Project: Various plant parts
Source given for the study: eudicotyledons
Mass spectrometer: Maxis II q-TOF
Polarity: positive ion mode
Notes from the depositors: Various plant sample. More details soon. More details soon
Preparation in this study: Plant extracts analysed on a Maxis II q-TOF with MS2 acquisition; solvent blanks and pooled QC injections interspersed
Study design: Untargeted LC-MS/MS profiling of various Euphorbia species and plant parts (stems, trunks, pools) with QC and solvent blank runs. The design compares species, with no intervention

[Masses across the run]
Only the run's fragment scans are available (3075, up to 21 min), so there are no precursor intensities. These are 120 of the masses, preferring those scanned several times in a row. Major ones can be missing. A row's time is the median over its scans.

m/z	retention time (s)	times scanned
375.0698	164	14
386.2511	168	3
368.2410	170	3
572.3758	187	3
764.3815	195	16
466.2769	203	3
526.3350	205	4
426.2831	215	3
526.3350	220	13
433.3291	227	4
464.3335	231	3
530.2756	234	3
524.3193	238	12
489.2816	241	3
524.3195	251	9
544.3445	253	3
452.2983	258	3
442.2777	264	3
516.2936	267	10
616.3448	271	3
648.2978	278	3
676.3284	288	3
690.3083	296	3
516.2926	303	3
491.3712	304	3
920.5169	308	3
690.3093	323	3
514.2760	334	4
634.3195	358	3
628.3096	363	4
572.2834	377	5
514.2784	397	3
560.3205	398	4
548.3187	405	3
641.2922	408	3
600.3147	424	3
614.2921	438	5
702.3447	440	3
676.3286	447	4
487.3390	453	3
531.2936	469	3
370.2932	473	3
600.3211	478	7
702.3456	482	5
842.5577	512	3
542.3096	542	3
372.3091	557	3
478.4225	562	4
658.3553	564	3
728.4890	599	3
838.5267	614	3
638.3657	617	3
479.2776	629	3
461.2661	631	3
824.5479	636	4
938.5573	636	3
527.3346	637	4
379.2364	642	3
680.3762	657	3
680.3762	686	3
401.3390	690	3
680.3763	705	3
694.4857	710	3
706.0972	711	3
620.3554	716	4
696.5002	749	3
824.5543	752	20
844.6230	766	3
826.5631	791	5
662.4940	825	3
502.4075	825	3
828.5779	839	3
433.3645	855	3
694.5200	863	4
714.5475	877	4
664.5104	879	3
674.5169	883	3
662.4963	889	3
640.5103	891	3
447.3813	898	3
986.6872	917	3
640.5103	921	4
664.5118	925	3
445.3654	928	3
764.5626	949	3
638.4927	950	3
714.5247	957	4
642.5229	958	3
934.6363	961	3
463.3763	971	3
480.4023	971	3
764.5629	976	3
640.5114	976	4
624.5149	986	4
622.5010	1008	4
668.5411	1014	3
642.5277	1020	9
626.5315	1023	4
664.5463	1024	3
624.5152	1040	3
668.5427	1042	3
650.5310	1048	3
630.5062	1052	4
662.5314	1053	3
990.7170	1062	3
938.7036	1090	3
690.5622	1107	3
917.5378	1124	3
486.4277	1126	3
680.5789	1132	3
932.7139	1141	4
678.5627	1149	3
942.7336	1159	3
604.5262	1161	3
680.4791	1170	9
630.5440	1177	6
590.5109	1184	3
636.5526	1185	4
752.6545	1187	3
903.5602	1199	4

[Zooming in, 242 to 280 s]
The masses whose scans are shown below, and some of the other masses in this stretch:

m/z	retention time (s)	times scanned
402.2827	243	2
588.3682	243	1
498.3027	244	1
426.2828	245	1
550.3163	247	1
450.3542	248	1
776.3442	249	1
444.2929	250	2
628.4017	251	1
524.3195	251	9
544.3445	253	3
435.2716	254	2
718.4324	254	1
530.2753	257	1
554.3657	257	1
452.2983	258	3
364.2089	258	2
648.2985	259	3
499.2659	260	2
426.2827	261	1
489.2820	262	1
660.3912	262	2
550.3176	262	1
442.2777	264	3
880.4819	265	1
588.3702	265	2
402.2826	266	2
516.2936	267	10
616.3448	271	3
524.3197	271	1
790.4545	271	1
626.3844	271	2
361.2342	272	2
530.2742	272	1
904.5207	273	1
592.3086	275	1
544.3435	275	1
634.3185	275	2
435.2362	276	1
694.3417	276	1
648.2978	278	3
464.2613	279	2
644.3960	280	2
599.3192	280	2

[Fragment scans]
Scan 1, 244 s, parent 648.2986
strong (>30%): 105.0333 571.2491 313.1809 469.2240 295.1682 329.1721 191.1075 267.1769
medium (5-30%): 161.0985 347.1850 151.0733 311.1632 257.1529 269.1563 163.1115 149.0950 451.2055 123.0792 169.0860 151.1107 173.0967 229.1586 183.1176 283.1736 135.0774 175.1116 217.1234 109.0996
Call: Ion formula C33H46NO12+; adduct and structure open. Confidence 0.98.
Peak formulas, by exact mass: 105.0333 C7H5O+ | 123.0792 C8H11O+ | 149.0950 C10H13O+ | 151.1107 C10H15O+ | 163.1115 C11H15O+ | 169.0860 C9H13O3+ | 173.0967 C12H13O+ | 175.1116 C12H15O+ | 229.1586 C16H21O+ | 257.1529 C17H21O2+ | 283.1736 C12H27O7+ | 295.1682 C20H23O2+ | 311.1632 C20H23O3+ | 313.1809 C23H23N+• | 329.1721 C20H25O4+ | 347.1850 C20H27O5+ | 451.2055 C19H33NO11+• | 571.2491 C31H39O10+ loss of C2H7NO2

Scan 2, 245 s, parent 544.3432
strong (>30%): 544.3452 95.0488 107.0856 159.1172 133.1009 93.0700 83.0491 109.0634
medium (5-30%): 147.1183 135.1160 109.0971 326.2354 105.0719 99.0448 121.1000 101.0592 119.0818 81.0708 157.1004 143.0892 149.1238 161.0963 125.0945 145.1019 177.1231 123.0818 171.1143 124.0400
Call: By mass alone: 157.1004 C12H13+, 107.0856 C8H11+, 93.0700 C7H9+, 83.0491 C5H7O+.

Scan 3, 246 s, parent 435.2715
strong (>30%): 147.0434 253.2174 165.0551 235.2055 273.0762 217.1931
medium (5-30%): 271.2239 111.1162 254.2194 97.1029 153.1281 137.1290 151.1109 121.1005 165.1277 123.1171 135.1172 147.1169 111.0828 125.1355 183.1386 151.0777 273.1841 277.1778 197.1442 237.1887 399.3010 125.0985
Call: Ion C25H39O6+, likely [M+H]+ of C25H38O6; structure open. Confidence 0.94.
Peak formulas, by exact mass: 111.1162 C8H15+ | 123.1171 C9H15+ | 147.0434 C9H7O2+ | 151.1109 C10H15O+ | 165.0551 C9H9O3+ | 165.1277 C11H17O+ | 217.1931 C16H25+ | 235.2055 C16H27O+ | 273.1841 C18H25O2+ | 277.1778 C17H25O3+

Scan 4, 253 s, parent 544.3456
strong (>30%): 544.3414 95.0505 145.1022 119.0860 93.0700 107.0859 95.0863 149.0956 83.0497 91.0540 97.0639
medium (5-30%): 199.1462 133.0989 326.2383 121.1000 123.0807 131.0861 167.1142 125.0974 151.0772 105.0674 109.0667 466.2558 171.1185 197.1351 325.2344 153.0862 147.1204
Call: By mass alone: 131.0861 C10H11+, 123.0807 C8H11O+, 119.0860 C9H11+, 107.0859 C8H11+, 95.0863 C7H11+, 93.0700 C7H9+, 91.0540 C7H7+, 83.0497 C5H7O+. Commonly read as 91.0540 (benzyl or tropylium), though other structures fit.

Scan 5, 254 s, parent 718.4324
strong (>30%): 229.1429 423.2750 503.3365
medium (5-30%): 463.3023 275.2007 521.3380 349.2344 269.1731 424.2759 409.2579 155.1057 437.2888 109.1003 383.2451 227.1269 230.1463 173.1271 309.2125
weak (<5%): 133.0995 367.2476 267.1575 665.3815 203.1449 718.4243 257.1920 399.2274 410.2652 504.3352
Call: Best ion formula, uncertain: C36H64NO13+. Confidence 0.72.
Peak formulas, by exact mass: 109.1003 C8H13+ | 155.1057 C9H15O2+ | 227.1269 C12H19O4+ | 229.1429 C12H21O4+ | 269.1731 C15H25O4+ | 275.2007 C18H27O2+ | 349.2344 C21H33O4+ | 367.2476 C21H35O5+ | 409.2579 C23H37O6+ | 423.2750 C24H39O6+ | 437.2888 C25H41O6+ | 463.3023 C27H43O6+

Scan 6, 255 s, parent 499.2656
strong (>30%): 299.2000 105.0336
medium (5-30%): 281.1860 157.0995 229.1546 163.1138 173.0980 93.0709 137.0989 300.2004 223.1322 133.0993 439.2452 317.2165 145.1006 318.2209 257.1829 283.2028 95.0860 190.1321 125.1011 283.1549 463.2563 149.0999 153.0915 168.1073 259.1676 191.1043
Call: Ion formula C29H39O7+; adduct and structure open. Confidence 0.98.
Peak formulas, by exact mass: 95.0860 C7H11+ | 105.0336 C7H5O+ | 153.0915 C9H13O2+ | 223.1322 C13H19O3+ | 259.1676 C17H23O2+ | 283.1549 C15H23O5+ | 299.2000 C20H27O2+ | 439.2452 C27H35O5+ loss of C2H4O2

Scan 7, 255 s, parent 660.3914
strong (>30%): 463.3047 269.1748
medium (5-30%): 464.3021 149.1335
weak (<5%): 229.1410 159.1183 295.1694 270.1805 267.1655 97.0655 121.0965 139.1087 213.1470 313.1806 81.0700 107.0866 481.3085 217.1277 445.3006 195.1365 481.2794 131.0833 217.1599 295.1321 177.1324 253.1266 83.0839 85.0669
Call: Ion C33H58NO12+, likely [M+NH4]+ of C33H54O12; structure open. Confidence 0.81.
Peak formulas, by exact mass: 269.1748 C15H25O4+ | 295.1694 C20H23O2+ | 463.3047 C27H43O6+ | 464.3021 C26H42NO6+

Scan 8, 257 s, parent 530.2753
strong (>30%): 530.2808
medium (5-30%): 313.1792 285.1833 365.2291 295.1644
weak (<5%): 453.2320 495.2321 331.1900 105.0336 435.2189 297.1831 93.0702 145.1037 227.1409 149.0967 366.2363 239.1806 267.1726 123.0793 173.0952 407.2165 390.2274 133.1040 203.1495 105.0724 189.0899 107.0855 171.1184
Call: By mass alone: 107.0855 C8H11+, 93.0702 C7H9+.

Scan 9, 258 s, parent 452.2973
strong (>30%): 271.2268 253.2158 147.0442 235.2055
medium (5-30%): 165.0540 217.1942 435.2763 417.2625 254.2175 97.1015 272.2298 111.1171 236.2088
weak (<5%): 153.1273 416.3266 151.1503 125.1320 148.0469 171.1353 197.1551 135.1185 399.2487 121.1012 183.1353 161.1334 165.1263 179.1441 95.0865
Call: Comes out with scan 3, and the two masses fit one molecule, C25H38O6, as [M+H]+ there and [M+NH4]+ here. So this ion is probably C25H42NO6+.
Peak formulas, by exact mass: 97.1015 C7H13+ | 111.1171 C8H15+ | 125.1320 C9H17+ | 147.0442 C9H7O2+ | 153.1273 C10H17O+ | 165.0540 C9H9O3+ | 217.1942 C16H25+ | 235.2055 C16H27O+ | 253.2158 C16H29O2+ | 271.2268 C16H31O3+ | 417.2625 C25H37O5+ loss of H2O + NH3

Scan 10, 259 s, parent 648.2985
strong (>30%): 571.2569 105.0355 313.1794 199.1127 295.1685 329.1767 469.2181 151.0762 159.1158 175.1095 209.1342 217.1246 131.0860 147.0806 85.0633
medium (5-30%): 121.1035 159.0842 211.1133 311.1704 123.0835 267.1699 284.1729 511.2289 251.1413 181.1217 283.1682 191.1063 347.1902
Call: Ion formula C33H46NO12+; adduct and structure open. A better scan would help confirm this.

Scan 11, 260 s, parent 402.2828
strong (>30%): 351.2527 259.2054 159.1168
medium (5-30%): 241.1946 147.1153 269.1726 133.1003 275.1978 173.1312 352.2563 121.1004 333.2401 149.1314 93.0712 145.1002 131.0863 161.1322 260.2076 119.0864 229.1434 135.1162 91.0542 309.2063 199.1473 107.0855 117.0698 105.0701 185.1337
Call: Ion C21H40NO6+, likely [M+NH4]+ of C21H36O6; structure open. Confidence 0.98.
Peak formulas, by exact mass: 91.0542 C7H7+ | 105.0701 C8H9+ | 107.0855 C8H11+ | 117.0698 C9H9+ | 149.1314 C11H17+ | 173.1312 C13H17+ | 199.1473 C15H19+ | 229.1434 C12H21O4+ | 241.1946 C18H25+ | 259.2054 C18H27O+ | 269.1726 C15H25O4+ | 309.2063 C18H29O4+

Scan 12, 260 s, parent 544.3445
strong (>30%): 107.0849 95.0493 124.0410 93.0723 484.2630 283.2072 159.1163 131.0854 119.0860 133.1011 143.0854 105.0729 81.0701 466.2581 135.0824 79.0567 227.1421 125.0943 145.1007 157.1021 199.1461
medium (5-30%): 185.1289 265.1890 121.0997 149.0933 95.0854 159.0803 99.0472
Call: By mass alone: 143.0854 C11H11+, 131.0854 C10H11+, 119.0860 C9H11+, 107.0849 C8H11+, 95.0854 C7H11+, 95.0493 C6H7O+, 81.0701 C6H9+.

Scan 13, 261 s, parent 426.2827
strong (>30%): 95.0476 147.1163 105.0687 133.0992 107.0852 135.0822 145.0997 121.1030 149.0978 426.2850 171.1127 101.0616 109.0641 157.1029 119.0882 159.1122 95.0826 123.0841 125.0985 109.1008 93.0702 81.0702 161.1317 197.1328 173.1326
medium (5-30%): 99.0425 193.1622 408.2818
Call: Best ion formula, uncertain: C23H40NO6+. Some main peaks are unassigned, so the spectrum may be mixed.

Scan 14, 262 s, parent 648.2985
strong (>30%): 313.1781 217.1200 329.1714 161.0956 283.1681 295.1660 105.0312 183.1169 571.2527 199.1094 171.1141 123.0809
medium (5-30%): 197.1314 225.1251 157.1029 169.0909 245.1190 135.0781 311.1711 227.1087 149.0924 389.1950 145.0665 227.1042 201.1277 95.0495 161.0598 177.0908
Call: Ion formula C33H46NO12+; adduct and structure open. A better scan would help confirm this.

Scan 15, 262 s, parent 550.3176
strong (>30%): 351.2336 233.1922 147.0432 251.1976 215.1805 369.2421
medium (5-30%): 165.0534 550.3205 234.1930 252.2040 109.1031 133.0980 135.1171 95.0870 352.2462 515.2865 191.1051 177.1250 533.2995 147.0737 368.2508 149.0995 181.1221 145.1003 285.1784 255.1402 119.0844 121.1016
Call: By mass alone: 119.0844 C9H11+.

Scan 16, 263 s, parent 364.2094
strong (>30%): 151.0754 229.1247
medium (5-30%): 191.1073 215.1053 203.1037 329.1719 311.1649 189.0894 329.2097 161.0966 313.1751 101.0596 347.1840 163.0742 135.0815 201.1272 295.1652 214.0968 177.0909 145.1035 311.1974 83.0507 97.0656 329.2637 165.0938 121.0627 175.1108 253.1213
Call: Ion C20H30NO5+, likely [M+NH4]+ of C20H26O5; structure open. Confidence 0.79.
Peak formulas, by exact mass: 101.0596 C5H9O2+ | 151.0754 C9H11O2+ | 161.0966 C11H13O+ | 163.0742 C10H11O2+ | 175.1108 C12H15O+ | 177.0909 C11H13O2+ | 189.0894 C12H13O2+ | 191.1073 C12H15O2+ | 201.1272 C14H17O+ | 215.1053 C14H15O2+ | 253.1213 C17H17O2+ | 311.1649 C20H23O3+ loss of 2 H2O + NH3 | 329.1719 C20H25O4+ loss of H2O + NH3 | 347.1840 C20H27O5+ loss of NH3

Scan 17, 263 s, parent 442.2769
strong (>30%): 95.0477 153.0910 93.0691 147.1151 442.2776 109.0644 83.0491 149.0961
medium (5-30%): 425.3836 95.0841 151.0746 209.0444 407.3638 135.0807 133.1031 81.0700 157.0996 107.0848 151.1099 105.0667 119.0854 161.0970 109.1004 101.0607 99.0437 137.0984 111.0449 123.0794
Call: Ion formula C23H40NO7+; adduct and structure open.

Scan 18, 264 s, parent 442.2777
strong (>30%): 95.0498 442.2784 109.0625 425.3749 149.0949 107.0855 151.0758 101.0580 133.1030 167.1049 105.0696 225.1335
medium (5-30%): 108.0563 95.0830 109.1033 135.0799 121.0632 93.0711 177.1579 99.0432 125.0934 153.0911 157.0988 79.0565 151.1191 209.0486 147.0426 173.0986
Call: Ion formula C23H40NO7+; adduct and structure open.

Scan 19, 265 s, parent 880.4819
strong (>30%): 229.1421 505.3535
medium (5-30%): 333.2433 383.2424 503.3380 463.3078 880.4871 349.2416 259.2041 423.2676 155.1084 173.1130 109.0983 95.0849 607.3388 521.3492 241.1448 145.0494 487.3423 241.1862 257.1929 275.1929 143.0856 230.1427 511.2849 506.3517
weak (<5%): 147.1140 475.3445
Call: By mass alone: 143.0856 C11H11+, 95.0849 C7H11+.

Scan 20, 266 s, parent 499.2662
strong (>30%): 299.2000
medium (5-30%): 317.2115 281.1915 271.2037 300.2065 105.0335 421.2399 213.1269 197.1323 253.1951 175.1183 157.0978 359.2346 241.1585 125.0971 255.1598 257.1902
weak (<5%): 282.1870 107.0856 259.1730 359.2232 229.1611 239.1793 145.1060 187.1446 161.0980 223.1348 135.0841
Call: Ion C29H39O7+, likely [M+H]+ of C29H38O7; structure open. Confidence 0.77.
Peak formulas, by exact mass: 105.0335 C7H5O+ | 107.0856 C8H11+ | 197.1323 C15H17+ | 213.1269 C15H17O+ | 239.1793 C18H23+ | 241.1585 C17H21O+ | 253.1951 C19H25+ | 255.1598 C14H23O4+ | 257.1902 C18H25O+ | 271.2037 C19H27O+ | 299.2000 C20H27O2+ | 300.2065 C20H28O2+• | 317.2115 C20H29O3+ | 359.2346 C26H31O+

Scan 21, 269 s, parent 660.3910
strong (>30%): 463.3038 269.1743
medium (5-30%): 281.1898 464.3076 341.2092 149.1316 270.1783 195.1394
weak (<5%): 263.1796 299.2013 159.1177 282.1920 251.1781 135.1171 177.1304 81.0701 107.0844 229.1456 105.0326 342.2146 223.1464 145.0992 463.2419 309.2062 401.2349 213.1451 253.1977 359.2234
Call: Ion C33H58NO12+, likely [M+NH4]+ of C33H54O12; structure open. Confidence 0.79.
Peak formulas, by exact mass: 149.1316 C11H17+ | 263.1796 C20H23+ | 269.1743 C15H25O4+ | 281.1898 C20H25O+ | 341.2092 C22H29O3+ | 463.3038 C27H43O6+

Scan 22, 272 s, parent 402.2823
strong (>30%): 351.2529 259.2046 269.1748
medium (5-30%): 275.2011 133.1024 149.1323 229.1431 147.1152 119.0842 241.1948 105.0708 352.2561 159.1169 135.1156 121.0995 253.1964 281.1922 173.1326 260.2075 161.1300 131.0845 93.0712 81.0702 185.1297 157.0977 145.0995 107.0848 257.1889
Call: Ion C21H40NO6+, likely [M+NH4]+ of C21H36O6; structure open. Confidence 0.96.
Peak formulas, by exact mass: 81.0702 C6H9+ | 107.0848 C8H11+ | 131.0845 C10H11+ | 149.1323 C11H17+ | 173.1326 C13H17+ | 229.1431 C12H21O4+ | 241.1948 C18H25+ | 257.1889 C18H25O+ | 259.2046 C18H27O+ | 269.1748 C15H25O4+ | 275.2011 C18H27O2+

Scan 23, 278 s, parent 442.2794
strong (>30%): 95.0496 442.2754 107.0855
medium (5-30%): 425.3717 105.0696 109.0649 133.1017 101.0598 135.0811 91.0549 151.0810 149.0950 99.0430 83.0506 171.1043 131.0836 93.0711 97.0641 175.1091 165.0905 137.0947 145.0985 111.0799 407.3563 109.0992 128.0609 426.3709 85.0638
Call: By mass alone: 135.0811 C9H11O+, 109.0649 C7H9O+, 107.0855 C8H11+, 105.0696 C8H9+, 101.0598 C5H9O2+, 95.0496 C6H7O+, 91.0549 C7H7+. Commonly read as 91.0549 (benzyl or tropylium), though other structures fit.

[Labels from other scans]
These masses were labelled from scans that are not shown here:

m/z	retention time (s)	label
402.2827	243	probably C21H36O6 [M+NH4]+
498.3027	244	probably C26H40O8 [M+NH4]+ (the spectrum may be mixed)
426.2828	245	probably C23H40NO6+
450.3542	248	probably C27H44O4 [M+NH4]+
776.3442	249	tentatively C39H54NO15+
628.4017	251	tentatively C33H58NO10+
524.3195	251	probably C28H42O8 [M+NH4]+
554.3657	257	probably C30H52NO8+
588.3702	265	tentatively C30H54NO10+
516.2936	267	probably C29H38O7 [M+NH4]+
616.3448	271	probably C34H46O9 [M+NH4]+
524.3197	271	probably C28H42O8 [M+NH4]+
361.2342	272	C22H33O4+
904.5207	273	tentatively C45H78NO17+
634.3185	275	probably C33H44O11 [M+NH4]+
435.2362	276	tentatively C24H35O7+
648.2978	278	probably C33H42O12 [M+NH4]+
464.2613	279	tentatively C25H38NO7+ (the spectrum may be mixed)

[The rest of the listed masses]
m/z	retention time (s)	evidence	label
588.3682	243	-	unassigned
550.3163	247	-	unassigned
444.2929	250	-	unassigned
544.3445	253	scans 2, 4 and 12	unassigned
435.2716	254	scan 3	probably C25H38O6 [M+H]+
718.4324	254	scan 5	tentatively C36H64NO13+
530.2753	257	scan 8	unassigned
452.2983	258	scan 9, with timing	probably [M+NH4]+ of the molecule that gives 435.2716 (C25H38O6)
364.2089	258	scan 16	probably C20H26O5 [M+NH4]+
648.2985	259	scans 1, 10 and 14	C33H46NO12+
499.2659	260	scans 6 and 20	probably C29H38O7 [M+H]+
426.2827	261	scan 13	tentatively C23H40NO6+ (the spectrum may be mixed)
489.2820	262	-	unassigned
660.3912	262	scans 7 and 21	probably C33H54O12 [M+NH4]+
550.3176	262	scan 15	unassigned
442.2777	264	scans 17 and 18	probably C23H40NO7+
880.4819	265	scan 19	unassigned
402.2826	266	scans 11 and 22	probably C21H36O6 [M+NH4]+
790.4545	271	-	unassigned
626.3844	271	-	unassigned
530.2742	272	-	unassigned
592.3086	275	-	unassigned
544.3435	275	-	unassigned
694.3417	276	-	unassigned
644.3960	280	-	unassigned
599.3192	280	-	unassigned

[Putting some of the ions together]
- At 254 s, 2 masses probably come from one molecule, C25H38O6: 435.2716 [M+H]+ and 452.2983 [M+NH4]+.